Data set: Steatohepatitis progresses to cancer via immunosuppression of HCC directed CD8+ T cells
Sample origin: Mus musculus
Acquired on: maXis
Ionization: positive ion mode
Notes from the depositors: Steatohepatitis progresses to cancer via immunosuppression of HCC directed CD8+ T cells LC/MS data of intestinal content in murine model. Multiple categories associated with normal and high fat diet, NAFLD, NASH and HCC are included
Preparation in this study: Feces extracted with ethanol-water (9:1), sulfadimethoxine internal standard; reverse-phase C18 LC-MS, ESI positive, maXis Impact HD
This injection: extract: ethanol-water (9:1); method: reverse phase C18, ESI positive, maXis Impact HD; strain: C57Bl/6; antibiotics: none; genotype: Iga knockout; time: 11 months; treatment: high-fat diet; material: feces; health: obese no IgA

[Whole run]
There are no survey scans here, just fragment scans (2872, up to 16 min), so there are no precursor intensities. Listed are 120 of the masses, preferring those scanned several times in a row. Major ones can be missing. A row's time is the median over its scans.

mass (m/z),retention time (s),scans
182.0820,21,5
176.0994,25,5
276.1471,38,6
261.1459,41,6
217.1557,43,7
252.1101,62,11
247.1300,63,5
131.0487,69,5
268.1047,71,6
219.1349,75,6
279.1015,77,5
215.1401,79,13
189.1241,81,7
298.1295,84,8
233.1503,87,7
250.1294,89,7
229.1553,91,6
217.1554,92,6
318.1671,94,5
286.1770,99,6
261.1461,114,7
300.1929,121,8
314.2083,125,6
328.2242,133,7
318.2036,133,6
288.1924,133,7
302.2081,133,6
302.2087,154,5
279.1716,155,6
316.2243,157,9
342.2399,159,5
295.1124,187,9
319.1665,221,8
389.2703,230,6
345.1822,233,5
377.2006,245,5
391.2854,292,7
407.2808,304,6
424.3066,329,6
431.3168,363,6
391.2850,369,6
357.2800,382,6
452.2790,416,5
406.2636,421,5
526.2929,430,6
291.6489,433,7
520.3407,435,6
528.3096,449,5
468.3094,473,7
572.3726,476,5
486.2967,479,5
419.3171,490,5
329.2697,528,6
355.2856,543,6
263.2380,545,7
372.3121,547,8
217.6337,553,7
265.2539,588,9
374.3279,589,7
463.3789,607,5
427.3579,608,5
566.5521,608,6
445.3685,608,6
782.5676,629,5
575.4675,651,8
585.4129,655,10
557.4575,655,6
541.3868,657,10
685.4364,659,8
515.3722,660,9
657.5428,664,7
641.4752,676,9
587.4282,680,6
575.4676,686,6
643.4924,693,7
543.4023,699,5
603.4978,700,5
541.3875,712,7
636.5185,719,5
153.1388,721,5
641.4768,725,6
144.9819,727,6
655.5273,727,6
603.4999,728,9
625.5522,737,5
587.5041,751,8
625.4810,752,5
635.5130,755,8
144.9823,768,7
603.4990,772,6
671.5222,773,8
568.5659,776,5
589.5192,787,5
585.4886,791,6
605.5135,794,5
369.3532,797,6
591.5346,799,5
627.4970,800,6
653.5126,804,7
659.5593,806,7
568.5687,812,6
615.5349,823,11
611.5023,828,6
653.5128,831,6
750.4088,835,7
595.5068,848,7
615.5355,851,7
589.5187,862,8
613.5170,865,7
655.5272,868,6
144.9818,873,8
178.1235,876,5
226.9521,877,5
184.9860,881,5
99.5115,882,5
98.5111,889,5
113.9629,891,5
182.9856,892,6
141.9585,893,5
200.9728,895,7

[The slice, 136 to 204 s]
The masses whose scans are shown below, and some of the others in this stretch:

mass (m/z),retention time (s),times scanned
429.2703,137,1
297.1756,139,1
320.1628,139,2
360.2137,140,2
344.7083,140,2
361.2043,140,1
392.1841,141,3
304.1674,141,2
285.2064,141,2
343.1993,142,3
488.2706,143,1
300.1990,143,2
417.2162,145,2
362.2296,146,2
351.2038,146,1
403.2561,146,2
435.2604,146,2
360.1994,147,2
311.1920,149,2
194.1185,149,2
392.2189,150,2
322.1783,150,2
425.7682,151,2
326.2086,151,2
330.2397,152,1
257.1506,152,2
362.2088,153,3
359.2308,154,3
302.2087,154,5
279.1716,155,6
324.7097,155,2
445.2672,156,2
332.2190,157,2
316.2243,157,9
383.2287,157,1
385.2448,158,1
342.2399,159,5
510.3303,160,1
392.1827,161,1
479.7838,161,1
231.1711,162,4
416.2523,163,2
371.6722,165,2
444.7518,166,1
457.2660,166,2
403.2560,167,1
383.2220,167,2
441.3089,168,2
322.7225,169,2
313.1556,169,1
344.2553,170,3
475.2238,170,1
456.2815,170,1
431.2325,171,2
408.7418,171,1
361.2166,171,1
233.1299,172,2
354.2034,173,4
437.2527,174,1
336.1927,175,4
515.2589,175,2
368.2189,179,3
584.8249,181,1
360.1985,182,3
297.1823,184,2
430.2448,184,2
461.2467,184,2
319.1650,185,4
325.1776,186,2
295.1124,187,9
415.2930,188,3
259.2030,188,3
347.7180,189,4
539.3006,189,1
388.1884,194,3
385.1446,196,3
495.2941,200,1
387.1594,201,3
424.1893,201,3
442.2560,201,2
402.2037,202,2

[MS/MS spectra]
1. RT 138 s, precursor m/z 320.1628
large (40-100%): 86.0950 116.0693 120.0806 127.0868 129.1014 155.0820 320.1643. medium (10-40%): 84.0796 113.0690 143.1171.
Fragments with one fitting formula: 127.0868 C6H11N2O+, 120.0806 C8H10N+.

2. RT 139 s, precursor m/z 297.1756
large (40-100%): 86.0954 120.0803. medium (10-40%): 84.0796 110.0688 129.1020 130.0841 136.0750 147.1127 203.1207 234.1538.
Fragments with one fitting formula: 147.1127 C6H15N2O2+, 120.0803 C8H10N+.

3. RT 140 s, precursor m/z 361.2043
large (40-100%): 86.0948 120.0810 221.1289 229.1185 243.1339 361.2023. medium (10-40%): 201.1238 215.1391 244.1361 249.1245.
Fragments with one fitting formula: 120.0810 C8H10N+.

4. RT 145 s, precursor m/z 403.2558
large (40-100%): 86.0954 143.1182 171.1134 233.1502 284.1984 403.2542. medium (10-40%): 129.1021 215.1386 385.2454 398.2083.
Likely formula C18H34N4O6 ([M+H]+, ion C18H35N4O6+).
Peak formulas, by exact mass: 129.1021 = C6H13N2O+; 143.1182 = C7H15N2O+; 171.1134 = C8H15N2O2+; 215.1386 = C10H19N2O3+; 233.1502 = C10H21N2O4+; 385.2454 = C18H33N4O5+ (H2O lost); 403.2542 = C18H35N4O6+ precursor

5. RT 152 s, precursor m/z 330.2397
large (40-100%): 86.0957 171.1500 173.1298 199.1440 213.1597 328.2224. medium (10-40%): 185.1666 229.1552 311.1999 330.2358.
Likely formula C16H31N3O4 ([M+H]+, ion C16H32N3O4+).
Peak formulas, by exact mass: 86.0957 = C5H12N+; 171.1500 = C9H19N2O+; 199.1440 = C10H19N2O2+; 213.1597 = C11H21N2O2+; 229.1552 = C11H21N2O3+; 330.2358 = C16H32N3O4+ precursor

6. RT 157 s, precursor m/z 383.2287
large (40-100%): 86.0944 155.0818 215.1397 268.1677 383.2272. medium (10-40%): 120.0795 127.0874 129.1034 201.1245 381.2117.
Likely formula C18H30N4O5 ([M+H]+, ion C18H31N4O5+).
Peak formulas, by exact mass: 127.0874 = C6H11N2O+; 155.0818 = C7H11N2O2+; 201.1245 = C9H17N2O3+; 215.1397 = C10H19N2O3+; 383.2272 = C18H31N4O5+ precursor

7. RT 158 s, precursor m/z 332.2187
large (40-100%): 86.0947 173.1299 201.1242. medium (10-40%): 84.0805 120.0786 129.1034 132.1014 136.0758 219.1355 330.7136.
Composition C15H30N3O5+; not identified further. A better scan would help confirm this.

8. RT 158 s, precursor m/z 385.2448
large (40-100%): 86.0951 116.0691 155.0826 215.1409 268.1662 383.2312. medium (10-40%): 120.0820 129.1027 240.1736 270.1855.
Likely formula C18H32N4O5 ([M+H]+, ion C18H33N4O5+).

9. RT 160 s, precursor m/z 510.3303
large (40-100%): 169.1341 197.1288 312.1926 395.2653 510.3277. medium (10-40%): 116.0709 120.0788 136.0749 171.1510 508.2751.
Tentatively CC(C)C(N)C(=O)NC(C(=O)N1CCCC1C(=O)NC(C(=O)N1CCCC1C(=O)O)C(C)C)C(C)C or a related isomer (C25H43N5O6, [M+H]+). Likely class: Polypeptides.
Peak formulas, by exact mass: 116.0709 = C5H10NO2+; 136.0749 = C8H10NO+; 169.1341 = C9H17N2O+; 197.1288 = C10H17N2O2+; 312.1926 = C15H26N3O4+; 395.2653 = C20H35N4O4+; 510.3277 = C25H44N5O6+ precursor
Ranked candidates for C25H43N5O6 [M+H]+: 41% CC(C)C(N)C(=O)NC(C(=O)N1CCCC1C(=O)NC(C(=O)N1CCCC1C(=O)O)C(C)C)C(C)C; 7% CC(C)C(N)C(=O)NC(C(=O)NC(C(=O)N1CCCC1C(=O)N1CCCC1C(=O)O)C(C)C)C(C)C; 3% CC(C)C(NC(=O)C1CCCN1)C(=O)NC(C(=O)NC(C(=O)N1CCCC1C(=O)O)C(C)C)C(C)C (in silico); 49% not listed

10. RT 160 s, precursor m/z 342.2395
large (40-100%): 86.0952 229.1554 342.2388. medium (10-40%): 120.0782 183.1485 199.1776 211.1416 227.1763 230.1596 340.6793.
Tentatively diprotin A, CCC(C)C(N)C(=O)N1CCCC1C(=O)NC(C(=O)O)C(C)CC or a related isomer (C17H31N3O4, [M+H]+). A better scan would help confirm this.
Peak formulas, by exact mass: 183.1485 = C10H19N2O+; 227.1763 = C12H23N2O2+; 229.1554 = C11H21N2O3+; 342.2388 = C17H32N3O4+ precursor
Ranked candidates for C17H31N3O4 [M+H]+: 14% diprotin A, CCC(C)C(N)C(=O)N1CCCC1C(=O)NC(C(=O)O)C(C)CC; 86% not listed

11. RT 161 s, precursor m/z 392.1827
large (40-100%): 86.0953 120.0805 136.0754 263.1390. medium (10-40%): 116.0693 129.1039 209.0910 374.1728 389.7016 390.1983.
Best ion formula, uncertain: C19H26N3O6+.
Peak formulas, by exact mass: 120.0805 = C8H10N+; 136.0754 = C8H10NO+; 209.0910 = C10H13N2O3+; 263.1390 = C14H19N2O3+; 374.1728 = C19H24N3O5+ (H2O lost)

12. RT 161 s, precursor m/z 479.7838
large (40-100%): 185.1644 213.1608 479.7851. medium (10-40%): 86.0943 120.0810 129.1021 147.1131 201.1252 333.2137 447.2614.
Fragments with one fitting formula: 120.0810 C8H10N+.

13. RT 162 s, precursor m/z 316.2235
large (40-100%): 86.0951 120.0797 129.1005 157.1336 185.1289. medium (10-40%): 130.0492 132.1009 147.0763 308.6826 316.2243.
Likely formula C15H29N3O4 ([M+H]+, ion C15H30N3O4+).
Peak formulas, by exact mass: 130.0492 = C5H8NO3+; 132.1009 = C6H14NO2+; 147.0763 = C5H11N2O3+; 157.1336 = C8H17N2O+; 185.1289 = C9H17N2O2+; 316.2243 = C15H30N3O4+ precursor

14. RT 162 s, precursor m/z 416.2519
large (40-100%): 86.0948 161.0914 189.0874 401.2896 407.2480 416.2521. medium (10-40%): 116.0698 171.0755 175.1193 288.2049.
Fragments with one fitting formula: 161.0914 C6H13N2O3+, 116.0698 C5H10NO2+.

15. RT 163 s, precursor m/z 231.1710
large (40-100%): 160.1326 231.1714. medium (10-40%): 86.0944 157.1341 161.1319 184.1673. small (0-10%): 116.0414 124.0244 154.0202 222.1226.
Likely formula C11H22N2O3 ([M+H]+, ion C11H23N2O3+). A better scan would help confirm this.
Peak formulas, by exact mass: 157.1341 = C8H17N2O+ (C3H6O2 lost); 160.1326 = C8H18NO2+ (C3H5NO lost); 231.1714 = C11H23N2O3+ precursor
Ranked candidates for C11H22N2O3 [M+H]+: 11% ethyl 2-[[(2S)-2-aminopropanoyl]amino]-3-methylpentanoate, CCOC(=O)C(NC(=O)C(C)N)C(C)CC; 89% not listed

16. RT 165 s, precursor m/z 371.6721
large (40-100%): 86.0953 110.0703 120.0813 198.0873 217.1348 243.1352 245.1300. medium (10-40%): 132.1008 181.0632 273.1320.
Fragments with one fitting formula: 120.0813 C8H10N+.

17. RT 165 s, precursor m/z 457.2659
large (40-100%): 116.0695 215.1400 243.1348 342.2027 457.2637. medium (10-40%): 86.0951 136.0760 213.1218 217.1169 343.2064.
Likely formula C21H36N4O7 ([M+H]+, ion C21H37N4O7+). Likely class: Carboxylic acids and derivatives.
Peak formulas, by exact mass: 136.0760 = C8H10NO+; 215.1400 = C10H19N2O3+; 243.1348 = C11H19N2O4+; 342.2027 = C16H28N3O5+; 457.2637 = C21H37N4O7+ precursor
Ranked candidates for C21H36N4O7 [M+H]+: 7% CC(C)CC(NC(=O)C(N)CCC(=O)O)C(=O)NC(C(=O)N1CCCC1C(=O)O)C(C)C (in silico); 6% CCC(C)C(NC(=O)C(N)CCC(=O)O)C(=O)NC(C(=O)N1CCCC1C(=O)O)C(C)C (in silico); 87% not listed

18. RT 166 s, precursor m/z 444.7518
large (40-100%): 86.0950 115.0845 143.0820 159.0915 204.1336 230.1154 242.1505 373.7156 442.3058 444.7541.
Fragments with one fitting formula: 159.0915 C10H11N2+.

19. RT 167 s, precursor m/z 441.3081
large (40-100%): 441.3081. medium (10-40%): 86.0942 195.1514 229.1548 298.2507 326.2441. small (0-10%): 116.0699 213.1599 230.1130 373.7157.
Best ion formula, uncertain: C22H41N4O5+.
Peak formulas, by exact mass: 116.0699 = C5H10NO2+; 213.1599 = C11H21N2O2+; 229.1548 = C11H21N2O3+; 230.1130 = C9H16N3O4+; 326.2441 = C17H32N3O3+; 441.3081 = C22H41N4O5+ precursor

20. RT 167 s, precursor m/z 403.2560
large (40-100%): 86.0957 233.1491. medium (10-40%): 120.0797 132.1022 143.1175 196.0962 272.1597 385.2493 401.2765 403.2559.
Best ion formula, uncertain: C18H35N4O6+.
Peak formulas, by exact mass: 86.0957 = C5H12N+; 132.1022 = C6H14NO2+; 143.1175 = C7H15N2O+; 196.0962 = C10H14NO3+; 233.1491 = C10H21N2O4+; 272.1597 = C12H22N3O4+; 403.2559 = C18H35N4O6+ precursor

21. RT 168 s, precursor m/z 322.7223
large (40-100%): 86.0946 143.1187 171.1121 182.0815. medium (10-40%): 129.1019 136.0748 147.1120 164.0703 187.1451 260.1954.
Unknown.

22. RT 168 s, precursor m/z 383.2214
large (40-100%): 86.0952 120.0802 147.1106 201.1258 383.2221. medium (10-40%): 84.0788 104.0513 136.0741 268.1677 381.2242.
Fragments with one fitting formula: 120.0802 C8H10N+.

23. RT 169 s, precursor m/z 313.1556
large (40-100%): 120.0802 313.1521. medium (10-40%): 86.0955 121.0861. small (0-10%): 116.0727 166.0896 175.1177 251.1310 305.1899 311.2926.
Tentatively Phe-Phe, NC(Cc1ccccc1)C(=O)NC(Cc1ccccc1)C(=O)O or a related isomer (C18H20N2O3, [M+H]+). Likely class: Carboxylic acids and derivatives.
Peak formulas, by exact mass: 86.0955 = C5H12N+; 120.0802 = C8H10N+; 313.1521 = C18H21N2O3+ precursor

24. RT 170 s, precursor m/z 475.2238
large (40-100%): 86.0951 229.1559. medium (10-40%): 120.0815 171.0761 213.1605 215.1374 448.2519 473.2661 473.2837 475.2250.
Likely formula C20H34N4O7S ([M+H]+, ion C20H35N4O7S+). A better scan would help confirm this.
Peak formulas, by exact mass: 120.0815 = C8H10N+; 171.0761 = C7H11N2O3+; 213.1605 = C11H21N2O2+; 229.1559 = C11H21N2O3+; 475.2250 = C20H35N4O7S+ precursor
Ranked candidates for C20H34N4O7S [M+H]+: 8% CCC(C)C(NC(=O)C1CCCN1C(=O)C(CCSC)NC(=O)C(N)CC(=O)O)C(=O)O (in silico); 3% CSCCC(NC(=O)C(N)CC(=O)O)C(=O)N1CCCC1C(=O)NC(CC(C)C)C(=O)O (in silico); 89% not listed

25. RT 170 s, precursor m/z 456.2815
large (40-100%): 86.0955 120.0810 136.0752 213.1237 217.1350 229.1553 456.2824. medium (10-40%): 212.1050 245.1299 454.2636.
Likely formula C21H37N5O6 ([M+H]+, ion C21H38N5O6+). A better scan would help confirm this.
Peak formulas, by exact mass: 86.0955 = C5H12N+; 120.0810 = C8H10N+; 136.0752 = C8H10NO+; 213.1237 = C10H17N2O3+; 229.1553 = C11H21N2O3+; 245.1299 = C14H17N2O2+; 456.2824 = C21H38N5O6+ precursor

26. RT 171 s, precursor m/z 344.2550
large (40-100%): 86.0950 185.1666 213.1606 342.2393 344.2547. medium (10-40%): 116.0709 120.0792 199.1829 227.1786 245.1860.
Composition C17H34N3O4+; not identified further. A better scan would help confirm this.

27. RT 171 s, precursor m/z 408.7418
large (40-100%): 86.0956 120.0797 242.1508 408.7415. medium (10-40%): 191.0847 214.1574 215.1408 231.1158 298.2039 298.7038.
Fragments with one fitting formula: 86.0956 C5H12N+.

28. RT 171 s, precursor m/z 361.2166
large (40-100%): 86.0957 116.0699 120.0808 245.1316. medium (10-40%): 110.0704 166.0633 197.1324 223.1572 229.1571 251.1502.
Fragments with one fitting formula: 120.0808 C8H10N+, 116.0699 C5H10NO2+, 110.0704 C5H8N3+, 86.0957 C5H12N+. Ranked ion formulas (unconfirmed): C17H33N2O4S+ 0.19.

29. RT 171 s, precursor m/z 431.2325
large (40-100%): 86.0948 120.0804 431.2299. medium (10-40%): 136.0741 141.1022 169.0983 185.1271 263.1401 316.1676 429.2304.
Best ion formula, uncertain: C22H31N4O5+. A better scan would help confirm this.
Peak formulas, by exact mass: 120.0804 = C8H10N+; 136.0741 = C6H8N4+•; 141.1022 = C7H13N2O+; 263.1401 = C14H19N2O3+; 431.2299 = C22H31N4O5+ precursor

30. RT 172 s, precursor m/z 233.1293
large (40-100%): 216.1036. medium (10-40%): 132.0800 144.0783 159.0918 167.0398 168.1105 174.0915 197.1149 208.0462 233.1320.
Composition C13H17N2O2+; not identified further.

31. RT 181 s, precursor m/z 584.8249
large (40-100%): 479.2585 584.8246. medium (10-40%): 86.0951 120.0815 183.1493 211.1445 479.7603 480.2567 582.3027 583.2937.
Fragments with one fitting formula: 120.0815 C8H10N+.

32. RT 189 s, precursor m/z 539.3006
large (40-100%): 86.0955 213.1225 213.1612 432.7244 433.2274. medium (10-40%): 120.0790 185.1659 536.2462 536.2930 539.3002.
Fragments with one fitting formula: 86.0955 C5H12N+.

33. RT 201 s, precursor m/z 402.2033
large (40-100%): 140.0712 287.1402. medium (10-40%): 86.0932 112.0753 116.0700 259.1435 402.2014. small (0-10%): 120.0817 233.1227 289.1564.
Likely formula C21H27N3O5 ([M+H]+, ion C21H28N3O5+). Likely class: Polypeptides.
Peak formulas, by exact mass: 112.0753 = C6H10NO+; 116.0700 = C5H10NO2+; 120.0817 = C8H10N+; 140.0712 = C7H10NO2+; 259.1435 = C15H19N2O2+; 287.1402 = C16H19N2O3+; 402.2014 = C21H28N3O5+ precursor
Ranked candidates for C21H27N3O5 [M+H]+: 23% CC(=O)N1CCCC1C(=O)NC(Cc1ccccc1)C(=O)N1CCCC1C(=O)O (in silico); 77% not listed

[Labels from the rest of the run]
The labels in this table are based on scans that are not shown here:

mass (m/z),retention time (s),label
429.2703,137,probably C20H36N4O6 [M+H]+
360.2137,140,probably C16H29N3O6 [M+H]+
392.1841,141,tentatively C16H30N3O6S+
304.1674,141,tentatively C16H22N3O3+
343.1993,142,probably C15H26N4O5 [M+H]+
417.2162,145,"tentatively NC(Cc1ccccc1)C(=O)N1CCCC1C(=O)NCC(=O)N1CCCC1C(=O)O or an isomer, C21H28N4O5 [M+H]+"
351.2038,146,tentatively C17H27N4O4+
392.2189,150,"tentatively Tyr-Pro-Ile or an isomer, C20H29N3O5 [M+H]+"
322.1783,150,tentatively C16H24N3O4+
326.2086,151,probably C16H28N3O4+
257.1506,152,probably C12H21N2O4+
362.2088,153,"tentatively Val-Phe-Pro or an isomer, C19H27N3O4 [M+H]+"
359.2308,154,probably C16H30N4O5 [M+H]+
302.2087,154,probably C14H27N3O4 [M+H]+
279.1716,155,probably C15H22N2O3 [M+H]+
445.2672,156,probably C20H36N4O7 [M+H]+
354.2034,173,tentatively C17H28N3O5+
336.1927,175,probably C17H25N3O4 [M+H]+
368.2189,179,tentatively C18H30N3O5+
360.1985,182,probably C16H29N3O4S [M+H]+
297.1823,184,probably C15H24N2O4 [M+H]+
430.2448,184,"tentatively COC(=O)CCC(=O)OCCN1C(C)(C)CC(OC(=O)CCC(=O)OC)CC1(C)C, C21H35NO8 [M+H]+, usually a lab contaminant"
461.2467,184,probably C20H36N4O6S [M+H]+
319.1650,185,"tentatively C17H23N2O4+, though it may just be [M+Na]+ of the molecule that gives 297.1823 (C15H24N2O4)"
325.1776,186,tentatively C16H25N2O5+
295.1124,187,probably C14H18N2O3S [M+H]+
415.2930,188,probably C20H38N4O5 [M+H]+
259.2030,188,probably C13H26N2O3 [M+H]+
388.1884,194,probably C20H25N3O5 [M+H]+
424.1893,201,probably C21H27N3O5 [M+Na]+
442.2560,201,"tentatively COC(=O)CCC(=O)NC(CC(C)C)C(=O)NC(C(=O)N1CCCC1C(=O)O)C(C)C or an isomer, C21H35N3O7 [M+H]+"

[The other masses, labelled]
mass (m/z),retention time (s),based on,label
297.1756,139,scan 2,unlabelled
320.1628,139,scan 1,unlabelled
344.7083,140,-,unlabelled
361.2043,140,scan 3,unlabelled
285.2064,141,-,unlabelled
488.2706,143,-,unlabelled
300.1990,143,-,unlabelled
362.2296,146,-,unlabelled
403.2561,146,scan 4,probably C18H34N4O6 [M+H]+
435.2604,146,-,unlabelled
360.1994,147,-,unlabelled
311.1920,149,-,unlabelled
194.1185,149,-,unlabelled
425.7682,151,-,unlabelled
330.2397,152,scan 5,probably C16H31N3O4 [M+H]+
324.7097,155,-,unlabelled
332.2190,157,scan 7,probably C15H30N3O5+
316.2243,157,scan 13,probably C15H29N3O4 [M+H]+
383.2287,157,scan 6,probably C18H30N4O5 [M+H]+
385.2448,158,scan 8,probably C18H32N4O5 [M+H]+
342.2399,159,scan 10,"tentatively diprotin A or an isomer, C17H31N3O4 [M+H]+"
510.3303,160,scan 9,"tentatively CC(C)C(N)C(=O)NC(C(=O)N1CCCC1C(=O)NC(C(=O)N1CCCC1C(=O)O)C(C)C)C(C)C or an isomer, C25H43N5O6 [M+H]+"
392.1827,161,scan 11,tentatively C19H26N3O6+
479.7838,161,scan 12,unlabelled
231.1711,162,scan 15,probably C11H22N2O3 [M+H]+
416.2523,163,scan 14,unlabelled
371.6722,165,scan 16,unlabelled
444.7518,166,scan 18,unlabelled
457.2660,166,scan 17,probably C21H36N4O7 [M+H]+
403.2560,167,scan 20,tentatively C18H35N4O6+
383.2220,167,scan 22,unlabelled
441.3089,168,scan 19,tentatively C22H41N4O5+
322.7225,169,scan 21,unlabelled
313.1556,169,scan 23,"tentatively Phe-Phe or an isomer, C18H20N2O3 [M+H]+"
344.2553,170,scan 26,probably C17H34N3O4+
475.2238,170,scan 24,probably C20H34N4O7S [M+H]+
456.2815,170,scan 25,probably C21H37N5O6 [M+H]+
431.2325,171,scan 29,tentatively C22H31N4O5+
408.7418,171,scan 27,unlabelled
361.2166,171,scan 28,unlabelled
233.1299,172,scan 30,probably C13H17N2O2+
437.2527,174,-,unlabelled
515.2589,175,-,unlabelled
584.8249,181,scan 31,unlabelled
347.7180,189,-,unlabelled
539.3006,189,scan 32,unlabelled
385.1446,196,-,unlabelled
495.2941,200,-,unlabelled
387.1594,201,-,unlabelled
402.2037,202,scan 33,probably C21H27N3O5 [M+H]+